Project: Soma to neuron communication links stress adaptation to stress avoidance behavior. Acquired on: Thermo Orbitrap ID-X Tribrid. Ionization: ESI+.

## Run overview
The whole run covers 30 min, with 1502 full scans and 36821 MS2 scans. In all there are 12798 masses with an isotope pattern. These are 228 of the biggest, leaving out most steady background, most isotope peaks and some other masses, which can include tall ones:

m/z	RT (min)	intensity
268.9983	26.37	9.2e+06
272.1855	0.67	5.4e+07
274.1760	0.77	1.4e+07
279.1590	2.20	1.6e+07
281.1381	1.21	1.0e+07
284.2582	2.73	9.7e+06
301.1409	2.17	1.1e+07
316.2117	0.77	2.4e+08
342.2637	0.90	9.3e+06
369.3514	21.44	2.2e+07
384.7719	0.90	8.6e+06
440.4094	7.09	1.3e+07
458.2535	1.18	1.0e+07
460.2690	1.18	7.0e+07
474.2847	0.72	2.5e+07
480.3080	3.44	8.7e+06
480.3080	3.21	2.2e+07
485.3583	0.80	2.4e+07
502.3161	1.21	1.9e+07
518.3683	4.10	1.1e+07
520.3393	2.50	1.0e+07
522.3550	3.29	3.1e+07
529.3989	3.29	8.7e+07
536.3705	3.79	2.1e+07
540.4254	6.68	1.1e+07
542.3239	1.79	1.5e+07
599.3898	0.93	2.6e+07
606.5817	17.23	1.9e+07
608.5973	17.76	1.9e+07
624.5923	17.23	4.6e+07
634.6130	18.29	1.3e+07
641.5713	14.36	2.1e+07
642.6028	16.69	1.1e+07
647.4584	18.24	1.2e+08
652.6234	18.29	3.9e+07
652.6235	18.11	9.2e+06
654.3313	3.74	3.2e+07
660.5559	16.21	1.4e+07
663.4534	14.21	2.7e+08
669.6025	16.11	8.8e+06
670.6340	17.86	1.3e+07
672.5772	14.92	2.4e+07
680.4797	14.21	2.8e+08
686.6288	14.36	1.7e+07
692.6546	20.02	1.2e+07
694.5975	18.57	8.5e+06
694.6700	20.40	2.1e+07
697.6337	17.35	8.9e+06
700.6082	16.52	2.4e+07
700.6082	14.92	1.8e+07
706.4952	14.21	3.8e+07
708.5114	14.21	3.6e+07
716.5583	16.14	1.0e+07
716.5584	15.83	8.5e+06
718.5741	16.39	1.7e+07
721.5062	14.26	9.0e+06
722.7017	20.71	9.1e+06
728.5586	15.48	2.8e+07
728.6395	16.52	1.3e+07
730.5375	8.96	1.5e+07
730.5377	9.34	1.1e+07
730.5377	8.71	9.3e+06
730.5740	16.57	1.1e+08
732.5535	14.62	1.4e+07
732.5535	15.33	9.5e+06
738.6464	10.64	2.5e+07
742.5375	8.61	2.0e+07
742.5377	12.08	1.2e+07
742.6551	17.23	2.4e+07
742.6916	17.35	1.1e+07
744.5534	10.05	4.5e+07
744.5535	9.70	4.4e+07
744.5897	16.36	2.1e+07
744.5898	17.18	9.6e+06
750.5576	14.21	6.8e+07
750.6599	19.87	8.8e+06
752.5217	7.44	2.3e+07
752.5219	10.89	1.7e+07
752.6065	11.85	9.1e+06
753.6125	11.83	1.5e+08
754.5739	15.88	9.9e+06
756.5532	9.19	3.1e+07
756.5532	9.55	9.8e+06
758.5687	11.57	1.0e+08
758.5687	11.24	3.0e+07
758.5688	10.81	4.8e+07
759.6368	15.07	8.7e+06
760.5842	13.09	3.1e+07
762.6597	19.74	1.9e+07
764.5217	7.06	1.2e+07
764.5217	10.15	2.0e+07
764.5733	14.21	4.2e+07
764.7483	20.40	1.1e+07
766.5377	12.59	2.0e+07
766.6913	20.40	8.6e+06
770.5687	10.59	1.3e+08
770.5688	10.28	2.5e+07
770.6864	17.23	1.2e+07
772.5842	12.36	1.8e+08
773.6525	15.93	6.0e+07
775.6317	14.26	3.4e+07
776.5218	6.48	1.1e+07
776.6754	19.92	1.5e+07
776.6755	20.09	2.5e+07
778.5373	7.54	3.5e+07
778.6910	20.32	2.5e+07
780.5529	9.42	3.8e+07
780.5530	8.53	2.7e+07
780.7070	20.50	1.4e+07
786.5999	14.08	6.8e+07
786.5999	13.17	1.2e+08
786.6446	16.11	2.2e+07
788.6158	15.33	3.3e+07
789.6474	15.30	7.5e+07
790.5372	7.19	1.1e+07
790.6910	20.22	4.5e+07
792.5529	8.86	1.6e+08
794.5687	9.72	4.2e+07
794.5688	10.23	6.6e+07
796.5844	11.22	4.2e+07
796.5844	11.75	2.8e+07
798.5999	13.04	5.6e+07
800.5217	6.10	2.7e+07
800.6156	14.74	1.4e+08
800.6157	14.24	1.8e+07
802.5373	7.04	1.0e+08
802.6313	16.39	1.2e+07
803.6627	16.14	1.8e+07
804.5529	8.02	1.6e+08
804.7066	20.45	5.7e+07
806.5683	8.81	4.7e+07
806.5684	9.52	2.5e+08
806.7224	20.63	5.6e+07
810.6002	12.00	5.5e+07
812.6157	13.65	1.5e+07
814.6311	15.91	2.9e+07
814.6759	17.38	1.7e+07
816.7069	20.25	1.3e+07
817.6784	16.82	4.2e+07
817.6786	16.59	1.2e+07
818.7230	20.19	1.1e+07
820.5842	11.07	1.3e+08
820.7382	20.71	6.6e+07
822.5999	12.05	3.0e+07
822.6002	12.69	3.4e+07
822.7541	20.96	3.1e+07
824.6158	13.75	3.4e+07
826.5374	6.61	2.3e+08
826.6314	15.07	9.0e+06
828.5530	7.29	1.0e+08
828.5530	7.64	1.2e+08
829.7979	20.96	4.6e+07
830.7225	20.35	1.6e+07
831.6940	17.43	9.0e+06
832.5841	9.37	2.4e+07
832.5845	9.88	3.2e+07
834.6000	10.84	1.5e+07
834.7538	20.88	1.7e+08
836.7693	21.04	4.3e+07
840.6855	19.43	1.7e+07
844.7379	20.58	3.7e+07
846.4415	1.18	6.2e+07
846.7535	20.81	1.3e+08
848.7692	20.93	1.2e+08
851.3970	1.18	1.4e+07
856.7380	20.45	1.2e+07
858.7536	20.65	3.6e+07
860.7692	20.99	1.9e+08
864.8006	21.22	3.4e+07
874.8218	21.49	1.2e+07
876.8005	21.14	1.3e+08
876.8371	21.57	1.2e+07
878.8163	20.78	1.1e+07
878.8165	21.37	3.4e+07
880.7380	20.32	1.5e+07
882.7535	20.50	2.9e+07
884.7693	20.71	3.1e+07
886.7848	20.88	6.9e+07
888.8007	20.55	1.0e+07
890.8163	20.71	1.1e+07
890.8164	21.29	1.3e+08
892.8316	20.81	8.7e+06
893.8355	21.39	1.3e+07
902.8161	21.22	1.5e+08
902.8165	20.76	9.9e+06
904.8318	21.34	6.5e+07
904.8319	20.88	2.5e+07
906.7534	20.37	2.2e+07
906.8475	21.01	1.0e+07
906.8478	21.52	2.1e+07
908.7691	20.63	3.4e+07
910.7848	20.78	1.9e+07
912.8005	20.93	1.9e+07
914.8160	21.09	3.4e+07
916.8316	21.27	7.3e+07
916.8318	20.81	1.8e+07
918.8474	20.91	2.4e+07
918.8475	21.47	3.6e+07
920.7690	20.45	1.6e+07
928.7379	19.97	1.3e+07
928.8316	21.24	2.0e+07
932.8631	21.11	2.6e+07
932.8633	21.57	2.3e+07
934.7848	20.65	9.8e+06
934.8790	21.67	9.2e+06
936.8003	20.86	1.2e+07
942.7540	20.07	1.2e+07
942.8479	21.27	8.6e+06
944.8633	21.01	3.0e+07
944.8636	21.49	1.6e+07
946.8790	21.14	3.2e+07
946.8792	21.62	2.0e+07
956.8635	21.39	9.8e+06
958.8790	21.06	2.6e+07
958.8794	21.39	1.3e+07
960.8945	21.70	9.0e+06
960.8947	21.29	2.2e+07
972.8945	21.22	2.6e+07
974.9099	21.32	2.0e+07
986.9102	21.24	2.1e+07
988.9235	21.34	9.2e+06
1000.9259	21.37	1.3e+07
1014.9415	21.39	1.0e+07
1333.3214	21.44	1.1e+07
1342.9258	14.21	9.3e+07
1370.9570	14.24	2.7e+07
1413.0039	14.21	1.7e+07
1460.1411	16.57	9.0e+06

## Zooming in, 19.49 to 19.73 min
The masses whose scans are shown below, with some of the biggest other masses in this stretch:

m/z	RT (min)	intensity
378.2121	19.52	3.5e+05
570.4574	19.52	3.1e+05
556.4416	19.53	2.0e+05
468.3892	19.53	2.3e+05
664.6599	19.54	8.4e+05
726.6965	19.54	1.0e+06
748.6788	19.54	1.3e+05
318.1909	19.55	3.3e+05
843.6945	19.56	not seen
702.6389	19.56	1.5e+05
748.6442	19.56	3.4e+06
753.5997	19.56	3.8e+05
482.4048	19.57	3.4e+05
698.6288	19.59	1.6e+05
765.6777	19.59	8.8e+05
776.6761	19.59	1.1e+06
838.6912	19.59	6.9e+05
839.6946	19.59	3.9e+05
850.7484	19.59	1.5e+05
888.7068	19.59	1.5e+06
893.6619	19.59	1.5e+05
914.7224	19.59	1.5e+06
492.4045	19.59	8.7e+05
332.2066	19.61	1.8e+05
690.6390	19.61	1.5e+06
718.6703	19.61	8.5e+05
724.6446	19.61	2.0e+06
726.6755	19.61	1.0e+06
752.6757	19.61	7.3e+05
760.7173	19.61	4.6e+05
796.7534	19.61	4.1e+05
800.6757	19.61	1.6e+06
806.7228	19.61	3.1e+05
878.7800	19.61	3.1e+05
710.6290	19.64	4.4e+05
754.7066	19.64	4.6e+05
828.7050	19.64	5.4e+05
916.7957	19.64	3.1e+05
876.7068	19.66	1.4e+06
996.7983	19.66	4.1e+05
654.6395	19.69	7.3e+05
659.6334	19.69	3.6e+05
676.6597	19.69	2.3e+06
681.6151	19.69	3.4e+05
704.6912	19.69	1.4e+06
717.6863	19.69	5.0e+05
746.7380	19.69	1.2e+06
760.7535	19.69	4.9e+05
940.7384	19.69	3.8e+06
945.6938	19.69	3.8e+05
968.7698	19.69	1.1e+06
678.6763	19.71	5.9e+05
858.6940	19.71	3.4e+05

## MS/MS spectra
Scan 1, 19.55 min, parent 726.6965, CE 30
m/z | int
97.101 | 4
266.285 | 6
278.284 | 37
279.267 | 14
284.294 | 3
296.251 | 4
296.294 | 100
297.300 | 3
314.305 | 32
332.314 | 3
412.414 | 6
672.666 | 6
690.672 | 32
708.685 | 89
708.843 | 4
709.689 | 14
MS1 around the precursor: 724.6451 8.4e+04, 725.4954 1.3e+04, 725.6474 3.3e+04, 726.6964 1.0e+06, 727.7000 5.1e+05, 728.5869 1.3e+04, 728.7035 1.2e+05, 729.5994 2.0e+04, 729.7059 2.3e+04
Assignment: Lipid Cer 45:0;O4 (C45H91NO5, [M+H]+); chains and positions are not fixed. (p = 0.96).
Peak formulas, by exact mass:
m/z 266.285 C18H36N+
m/z 278.284 C19H36N+
m/z 279.267 C19H35O+
m/z 296.294 C19H38NO+
m/z 314.305 C19H40NO2+
m/z 412.414 C26H54NO2+
m/z 672.666 C45H86NO2+ (3 H2O lost)
m/z 708.685 C45H90NO4+ (H2O lost)

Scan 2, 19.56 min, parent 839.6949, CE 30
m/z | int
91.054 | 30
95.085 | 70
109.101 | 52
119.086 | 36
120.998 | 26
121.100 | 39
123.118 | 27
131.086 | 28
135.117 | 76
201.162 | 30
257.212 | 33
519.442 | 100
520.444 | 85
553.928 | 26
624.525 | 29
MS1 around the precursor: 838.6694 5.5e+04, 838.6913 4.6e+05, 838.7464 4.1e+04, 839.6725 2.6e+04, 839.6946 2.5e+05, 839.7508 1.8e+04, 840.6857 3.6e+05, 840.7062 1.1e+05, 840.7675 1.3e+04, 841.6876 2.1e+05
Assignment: Ion formula C53H92NO6+; adduct and structure open. What was isolated is the M+1 isotope of that ion. (p = 0.98)

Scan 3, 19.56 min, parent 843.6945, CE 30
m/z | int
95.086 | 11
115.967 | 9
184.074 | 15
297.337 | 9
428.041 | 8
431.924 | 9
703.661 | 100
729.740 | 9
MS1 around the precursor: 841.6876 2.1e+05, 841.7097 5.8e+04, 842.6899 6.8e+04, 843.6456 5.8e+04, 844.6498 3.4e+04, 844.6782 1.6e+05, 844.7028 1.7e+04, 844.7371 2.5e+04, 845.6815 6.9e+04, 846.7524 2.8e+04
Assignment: Tentatively the lipid PC O-40:3 (C48H92NO7P, [M+NH4]+). (p = 0.57).
Peak formulas, by exact mass:
m/z 95.086 C7H11+

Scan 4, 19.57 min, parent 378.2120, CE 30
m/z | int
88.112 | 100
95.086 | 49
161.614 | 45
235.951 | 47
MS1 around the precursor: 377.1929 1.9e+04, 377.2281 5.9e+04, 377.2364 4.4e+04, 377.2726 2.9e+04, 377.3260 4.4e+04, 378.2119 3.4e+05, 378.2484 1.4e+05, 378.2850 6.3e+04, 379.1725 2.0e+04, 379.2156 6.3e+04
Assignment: Best ion formula, uncertain: C17H32NO8+. (p = 0.78).
Peak formulas, by exact mass:
m/z 88.112 C5H14N+
m/z 95.086 C7H11+

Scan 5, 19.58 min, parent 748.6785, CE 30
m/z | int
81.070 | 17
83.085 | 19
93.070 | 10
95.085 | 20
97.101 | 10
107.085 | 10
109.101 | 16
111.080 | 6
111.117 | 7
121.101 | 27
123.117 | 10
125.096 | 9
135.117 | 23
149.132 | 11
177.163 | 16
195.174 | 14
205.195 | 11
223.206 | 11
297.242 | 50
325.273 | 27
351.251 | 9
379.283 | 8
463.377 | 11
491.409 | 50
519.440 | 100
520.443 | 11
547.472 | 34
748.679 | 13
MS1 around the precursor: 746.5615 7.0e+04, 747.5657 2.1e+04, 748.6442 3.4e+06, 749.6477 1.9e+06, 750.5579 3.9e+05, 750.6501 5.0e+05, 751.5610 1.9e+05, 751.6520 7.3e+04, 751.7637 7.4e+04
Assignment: Appears at about the same time as scan 1, and together they fit one molecule, C45H91NO5, as [M+H]+ there and [M+Na]+ here. The ion is then C45H91NNaO5+.
Peak formulas, by exact mass:
m/z 81.070 C6H9+
m/z 83.085 C6H11+
m/z 93.070 C7H9+
m/z 95.085 C7H11+
m/z 97.101 C7H13+
m/z 107.085 C8H11+
m/z 109.101 C8H13+
m/z 111.080 C7H11O+
m/z 111.117 C8H15+
m/z 121.101 C9H13+
m/z 123.117 C9H15+
m/z 125.096 C8H13O+
m/z 135.117 C10H15+
m/z 149.132 C11H17+
m/z 177.163 C13H21+
m/z 195.174 C13H23O+
m/z 205.195 C15H25+
m/z 223.206 C15H27O+
m/z 297.242 C18H33O3+
m/z 325.273 C20H37O3+
m/z 748.679 C45H91NNaO5+ (precursor)

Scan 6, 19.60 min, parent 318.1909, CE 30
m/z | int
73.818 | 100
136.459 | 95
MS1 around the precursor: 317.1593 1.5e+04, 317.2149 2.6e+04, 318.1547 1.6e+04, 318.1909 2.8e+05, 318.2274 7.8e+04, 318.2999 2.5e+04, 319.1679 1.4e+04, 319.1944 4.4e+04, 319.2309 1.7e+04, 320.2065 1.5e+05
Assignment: Best ion formula, uncertain: C15H28NO6+. A better scan would help confirm this. Much of the strong signal is not assigned to this ion.

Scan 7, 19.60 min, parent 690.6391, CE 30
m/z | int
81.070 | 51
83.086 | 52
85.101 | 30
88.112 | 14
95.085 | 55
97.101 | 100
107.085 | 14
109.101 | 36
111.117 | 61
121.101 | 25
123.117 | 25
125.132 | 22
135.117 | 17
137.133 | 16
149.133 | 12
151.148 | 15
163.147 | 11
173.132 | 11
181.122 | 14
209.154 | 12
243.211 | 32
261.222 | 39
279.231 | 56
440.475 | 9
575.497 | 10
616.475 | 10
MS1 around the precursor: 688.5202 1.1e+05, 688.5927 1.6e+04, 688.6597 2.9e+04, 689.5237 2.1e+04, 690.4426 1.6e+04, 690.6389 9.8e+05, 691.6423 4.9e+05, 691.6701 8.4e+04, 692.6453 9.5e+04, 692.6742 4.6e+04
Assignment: Likely formula C44H80O4 ([M+NH4]+, ion C44H84NO4+). (p = 0.90).
Peak formulas, by exact mass:
m/z 81.070 C6H9+
m/z 83.086 C6H11+
m/z 85.101 C6H13+
m/z 95.085 C7H11+
m/z 97.101 C7H13+
m/z 107.085 C8H11+
m/z 109.101 C8H13+
m/z 111.117 C8H15+
m/z 121.101 C9H13+
m/z 123.117 C9H15+
m/z 125.132 C9H17+
m/z 135.117 C10H15+
m/z 137.133 C10H17+
m/z 149.133 C11H17+
m/z 151.148 C11H19+
m/z 163.147 C12H19+
m/z 173.132 C13H17+
m/z 181.122 C11H17O2+
m/z 209.154 C13H21O2+
m/z 279.231 C18H31O2+

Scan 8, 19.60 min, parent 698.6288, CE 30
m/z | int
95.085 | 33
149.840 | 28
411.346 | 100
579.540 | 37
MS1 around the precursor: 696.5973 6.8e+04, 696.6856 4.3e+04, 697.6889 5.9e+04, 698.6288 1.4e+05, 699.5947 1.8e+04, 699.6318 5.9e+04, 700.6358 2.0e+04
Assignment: Likely formula C42H80O6 ([M+NH4]+, ion C42H84NO6+). (p = 0.72).
Peak formulas, by exact mass:
m/z 95.085 C7H11+
m/z 411.346 C25H47O4+

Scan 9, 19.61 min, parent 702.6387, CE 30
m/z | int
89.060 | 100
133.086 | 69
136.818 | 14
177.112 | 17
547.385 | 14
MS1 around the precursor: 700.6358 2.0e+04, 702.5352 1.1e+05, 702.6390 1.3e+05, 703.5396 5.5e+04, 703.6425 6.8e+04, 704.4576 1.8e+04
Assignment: By mass alone: 133.086 C6H13O3+, 89.060 C4H9O2+.

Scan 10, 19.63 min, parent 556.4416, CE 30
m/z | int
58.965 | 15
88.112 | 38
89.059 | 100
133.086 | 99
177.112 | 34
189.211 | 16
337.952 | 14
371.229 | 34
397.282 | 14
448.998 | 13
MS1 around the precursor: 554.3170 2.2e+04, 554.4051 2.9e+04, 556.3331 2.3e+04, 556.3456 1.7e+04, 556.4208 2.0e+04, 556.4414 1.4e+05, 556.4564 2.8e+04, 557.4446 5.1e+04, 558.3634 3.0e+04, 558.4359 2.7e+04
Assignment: Ion formula C28H62NO9+; adduct and structure open. (p = 1.00).
Peak formulas, by exact mass:
m/z 89.059 C4H9O2+
m/z 133.086 C6H13O3+
m/z 177.112 C8H17O4+

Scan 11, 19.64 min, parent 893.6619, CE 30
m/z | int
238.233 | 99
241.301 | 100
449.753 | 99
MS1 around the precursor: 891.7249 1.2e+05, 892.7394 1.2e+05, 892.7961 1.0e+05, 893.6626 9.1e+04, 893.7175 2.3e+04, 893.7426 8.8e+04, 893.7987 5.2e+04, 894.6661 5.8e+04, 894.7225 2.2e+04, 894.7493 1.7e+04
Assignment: Ion formula C57H90NaO6+; adduct and structure open. Another ion of the same compound would help confirm this. The spectrum may be mixed.

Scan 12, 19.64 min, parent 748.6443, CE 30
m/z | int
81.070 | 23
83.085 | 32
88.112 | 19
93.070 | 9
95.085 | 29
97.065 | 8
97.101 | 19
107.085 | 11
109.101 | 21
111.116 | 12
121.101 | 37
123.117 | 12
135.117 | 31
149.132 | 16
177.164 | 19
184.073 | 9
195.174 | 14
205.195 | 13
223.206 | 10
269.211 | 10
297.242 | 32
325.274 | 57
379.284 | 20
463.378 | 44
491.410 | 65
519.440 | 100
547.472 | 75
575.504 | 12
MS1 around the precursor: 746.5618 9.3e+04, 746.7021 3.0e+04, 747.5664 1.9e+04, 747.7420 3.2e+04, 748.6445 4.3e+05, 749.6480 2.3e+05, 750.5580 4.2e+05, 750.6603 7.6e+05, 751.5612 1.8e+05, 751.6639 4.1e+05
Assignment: Ion formula C46H86NO6+; adduct and structure open. (p = 1.00).
Peak formulas, by exact mass:
m/z 81.070 C6H9+
m/z 83.085 C6H11+
m/z 93.070 C7H9+
m/z 95.085 C7H11+
m/z 97.065 C6H9O+
m/z 97.101 C7H13+
m/z 107.085 C8H11+
m/z 109.101 C8H13+
m/z 111.116 C8H15+
m/z 121.101 C9H13+
m/z 123.117 C9H15+
m/z 135.117 C10H15+
m/z 149.132 C11H17+
m/z 177.164 C13H21+
m/z 195.174 C13H23O+
m/z 205.195 C15H25+
m/z 223.206 C15H27O+
m/z 269.211 C16H29O3+
m/z 297.242 C18H33O3+
m/z 325.274 C20H37O3+
m/z 379.284 C23H39O4+
m/z 463.378 C29H51O4+
m/z 491.410 C31H55O4+
m/z 519.440 C33H59O4+
m/z 547.472 C35H63O4+
m/z 575.504 C37H67O4+

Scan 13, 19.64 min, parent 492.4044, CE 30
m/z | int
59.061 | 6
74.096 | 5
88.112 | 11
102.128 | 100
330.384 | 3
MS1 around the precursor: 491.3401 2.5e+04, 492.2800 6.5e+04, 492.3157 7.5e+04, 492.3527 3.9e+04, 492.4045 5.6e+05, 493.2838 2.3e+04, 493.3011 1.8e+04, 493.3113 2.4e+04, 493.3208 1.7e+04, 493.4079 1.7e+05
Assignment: Best ion formula, uncertain: C30H54NO4+. (p = 0.65).
Peak formulas, by exact mass:
m/z 74.096 C4H12N+
m/z 88.112 C5H14N+
m/z 102.128 C6H16N+

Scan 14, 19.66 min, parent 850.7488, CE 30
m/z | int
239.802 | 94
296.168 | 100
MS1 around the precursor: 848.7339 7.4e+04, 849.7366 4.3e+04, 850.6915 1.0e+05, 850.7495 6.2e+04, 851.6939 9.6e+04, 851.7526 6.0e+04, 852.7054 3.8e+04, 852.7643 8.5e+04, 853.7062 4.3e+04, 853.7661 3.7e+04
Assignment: Best ion formula, uncertain: C52H100NO7+. A better scan would help confirm this. The spectrum may be mixed.

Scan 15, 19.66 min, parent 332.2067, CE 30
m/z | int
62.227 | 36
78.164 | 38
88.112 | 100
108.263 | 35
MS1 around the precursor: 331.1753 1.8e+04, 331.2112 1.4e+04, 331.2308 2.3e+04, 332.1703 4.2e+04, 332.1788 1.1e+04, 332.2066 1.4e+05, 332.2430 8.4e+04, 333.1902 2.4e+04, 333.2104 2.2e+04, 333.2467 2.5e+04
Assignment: Best ion formula, uncertain: C16H30NO6+. A better scan would help confirm this. Much of the strong signal is not assigned to this ion.

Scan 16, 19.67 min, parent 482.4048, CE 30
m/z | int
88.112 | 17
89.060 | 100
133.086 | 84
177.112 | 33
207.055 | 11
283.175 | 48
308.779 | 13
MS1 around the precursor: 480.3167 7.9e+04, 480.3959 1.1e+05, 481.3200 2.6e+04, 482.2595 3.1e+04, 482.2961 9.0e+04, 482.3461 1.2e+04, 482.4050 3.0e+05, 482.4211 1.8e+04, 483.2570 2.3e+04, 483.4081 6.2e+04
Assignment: Likely formula C25H52O7 ([M+NH4]+, ion C25H56NO7+). (p = 0.93).
Candidates for C25H52O7 [M+NH4]+, with the chance of each:
CCCCCCCCCCCCCOCCOCCOCCOCCOCCOCCO, p=0.28
CCCCCCCCCCCC(C)OCCOCCOCCOCCOCCOCCO (in silico), p=0.06
something else, p=0.66
Peak formulas, by exact mass:
m/z 283.175 C12H27O7+

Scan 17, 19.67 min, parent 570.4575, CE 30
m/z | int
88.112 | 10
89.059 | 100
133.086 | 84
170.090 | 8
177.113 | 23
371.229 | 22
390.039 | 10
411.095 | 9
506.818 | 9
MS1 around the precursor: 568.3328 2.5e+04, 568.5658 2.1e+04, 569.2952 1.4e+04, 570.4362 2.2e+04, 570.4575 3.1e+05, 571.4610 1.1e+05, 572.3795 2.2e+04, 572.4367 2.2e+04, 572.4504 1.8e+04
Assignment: Likely formula C29H60O9 ([M+NH4]+, ion C29H64NO9+). (p = 0.94).
Candidates for C29H60O9 [M+NH4]+, with the chance of each:
CCCCCCCCCCCC(C)OCCOCCOCCOCCOCCOCCOCCOCCO, p=0.26
CCCCCCCCCCCCCOCCOCCOCCOCCOCCOCCOCCOCCO, p=0.14
CCCCCCCCCCC(CC)OCCOCCOCCOCCOCCOCCOCCOCCO (in silico), p=0.04
CCCCCCC(CCCCCC)OCCOCCOCCOCCOCCOCCOCCOCCO (in silico), p=0.03
something else, p=0.53
Peak formulas, by exact mass:
m/z 89.059 C4H9O2+
m/z 133.086 C6H13O3+
m/z 177.113 C8H17O4+

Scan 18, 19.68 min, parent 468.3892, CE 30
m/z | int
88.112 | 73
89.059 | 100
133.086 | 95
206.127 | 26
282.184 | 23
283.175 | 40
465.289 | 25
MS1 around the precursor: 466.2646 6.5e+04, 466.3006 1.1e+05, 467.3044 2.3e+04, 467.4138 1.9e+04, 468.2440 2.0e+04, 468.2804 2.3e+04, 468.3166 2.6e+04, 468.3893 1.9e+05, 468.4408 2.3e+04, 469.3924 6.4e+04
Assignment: Best ion formula, uncertain: C24H54NO7+. (p = 0.77). Class: Organooxygen compounds.
Peak formulas, by exact mass:
m/z 283.175 C12H27O7+

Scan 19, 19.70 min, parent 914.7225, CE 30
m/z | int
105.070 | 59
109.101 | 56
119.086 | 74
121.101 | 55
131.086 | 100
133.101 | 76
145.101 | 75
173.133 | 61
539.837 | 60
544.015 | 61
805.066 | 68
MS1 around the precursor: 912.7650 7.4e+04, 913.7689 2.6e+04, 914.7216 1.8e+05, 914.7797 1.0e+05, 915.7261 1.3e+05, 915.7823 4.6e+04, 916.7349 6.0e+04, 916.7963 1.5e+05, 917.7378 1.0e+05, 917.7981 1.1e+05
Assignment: Best ion formula, uncertain: C59H96NO6+.
Peak formulas, by exact mass:
m/z 105.070 C8H9+
m/z 109.101 C8H13+
m/z 119.086 C9H11+
m/z 121.101 C9H13+
m/z 131.086 C10H11+
m/z 133.101 C10H13+
m/z 145.101 C11H13+

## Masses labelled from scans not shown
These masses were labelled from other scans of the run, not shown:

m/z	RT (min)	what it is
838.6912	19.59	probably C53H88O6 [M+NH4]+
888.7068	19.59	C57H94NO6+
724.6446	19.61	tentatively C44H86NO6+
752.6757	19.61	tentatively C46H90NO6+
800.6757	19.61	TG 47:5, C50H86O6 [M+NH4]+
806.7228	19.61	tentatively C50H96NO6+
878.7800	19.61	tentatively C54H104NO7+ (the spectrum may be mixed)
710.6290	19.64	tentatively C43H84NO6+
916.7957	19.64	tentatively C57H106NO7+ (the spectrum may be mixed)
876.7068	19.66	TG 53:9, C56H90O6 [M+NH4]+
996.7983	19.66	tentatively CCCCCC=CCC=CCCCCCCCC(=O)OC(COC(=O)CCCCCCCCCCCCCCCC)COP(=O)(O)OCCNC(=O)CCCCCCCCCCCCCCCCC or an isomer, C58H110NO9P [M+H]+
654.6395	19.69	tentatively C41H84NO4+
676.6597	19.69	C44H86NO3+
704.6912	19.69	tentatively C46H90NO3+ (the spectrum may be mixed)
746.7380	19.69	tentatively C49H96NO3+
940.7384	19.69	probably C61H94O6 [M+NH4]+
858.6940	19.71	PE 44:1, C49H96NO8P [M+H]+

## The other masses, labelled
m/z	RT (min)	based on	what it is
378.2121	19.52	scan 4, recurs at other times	tentatively C17H32NO8+ (perhaps background, or a peak's tail)
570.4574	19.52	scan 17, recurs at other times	probably C29H60O9 [M+NH4]+ (perhaps background, or a peak's tail)
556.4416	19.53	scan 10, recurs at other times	C28H62NO9+ (perhaps background, or a peak's tail)
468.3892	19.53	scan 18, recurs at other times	tentatively C24H54NO7+ (perhaps background, or a peak's tail)
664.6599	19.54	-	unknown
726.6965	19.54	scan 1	Cer 45:0;O4, C45H91NO5 [M+H]+
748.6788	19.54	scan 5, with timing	probably [M+Na]+ of the molecule that gives 726.6965 (Cer 45:0;O4)
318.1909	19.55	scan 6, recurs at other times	tentatively C15H28NO6+ (the spectrum may be mixed) (perhaps background, or a peak's tail)
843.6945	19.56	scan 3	tentatively PC O-40:3, C48H92NO7P [M+NH4]+ (not in the survey scan, so doubtful)
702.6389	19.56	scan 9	unknown
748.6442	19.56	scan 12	C46H86NO6+
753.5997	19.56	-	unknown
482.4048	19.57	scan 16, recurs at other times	probably C25H52O7 [M+NH4]+ (perhaps background, or a peak's tail)
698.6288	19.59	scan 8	probably C42H80O6 [M+NH4]+
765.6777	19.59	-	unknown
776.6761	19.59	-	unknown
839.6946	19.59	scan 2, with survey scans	probably an isotope peak of 838.6912
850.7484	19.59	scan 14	tentatively C52H100NO7+ (the spectrum may be mixed)
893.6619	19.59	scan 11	probably C57H90NaO6+ (the spectrum may be mixed)
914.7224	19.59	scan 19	tentatively C59H96NO6+
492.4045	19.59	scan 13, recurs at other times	tentatively C30H54NO4+ (perhaps background, or a peak's tail)
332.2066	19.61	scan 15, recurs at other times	tentatively C16H30NO6+ (the spectrum may be mixed) (perhaps background, or a peak's tail)
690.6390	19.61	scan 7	probably C44H80O4 [M+NH4]+
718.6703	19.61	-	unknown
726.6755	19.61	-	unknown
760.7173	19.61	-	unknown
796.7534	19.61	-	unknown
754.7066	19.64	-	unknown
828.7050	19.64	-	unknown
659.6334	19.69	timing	probably [M+H]+ of the molecule that gives 676.6597 (C44H82O3)
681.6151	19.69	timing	probably [M+Na]+ of the molecule that gives 676.6597 (C44H82O3)
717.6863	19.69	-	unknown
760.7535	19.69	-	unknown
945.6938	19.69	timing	probably [M+Na]+ of the molecule that gives 940.7384 (C61H94O6)
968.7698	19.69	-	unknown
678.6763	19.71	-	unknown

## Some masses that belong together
- At 19.54 min, 2 masses probably come from one molecule, Cer 45:0;O4 (C45H91NO5): 726.6965 [M+H]+ and 748.6788 [M+Na]+.
- At 19.69 min, 2 masses probably come from one molecule, C61H94O6: 940.7384 [M+NH4]+ and 945.6938 [M+Na]+.
- At 19.69 min, 3 masses probably come from one molecule, C44H82O3: 676.6597 [M+NH4]+, 659.6334 [M+H]+ and 681.6151 [M+Na]+.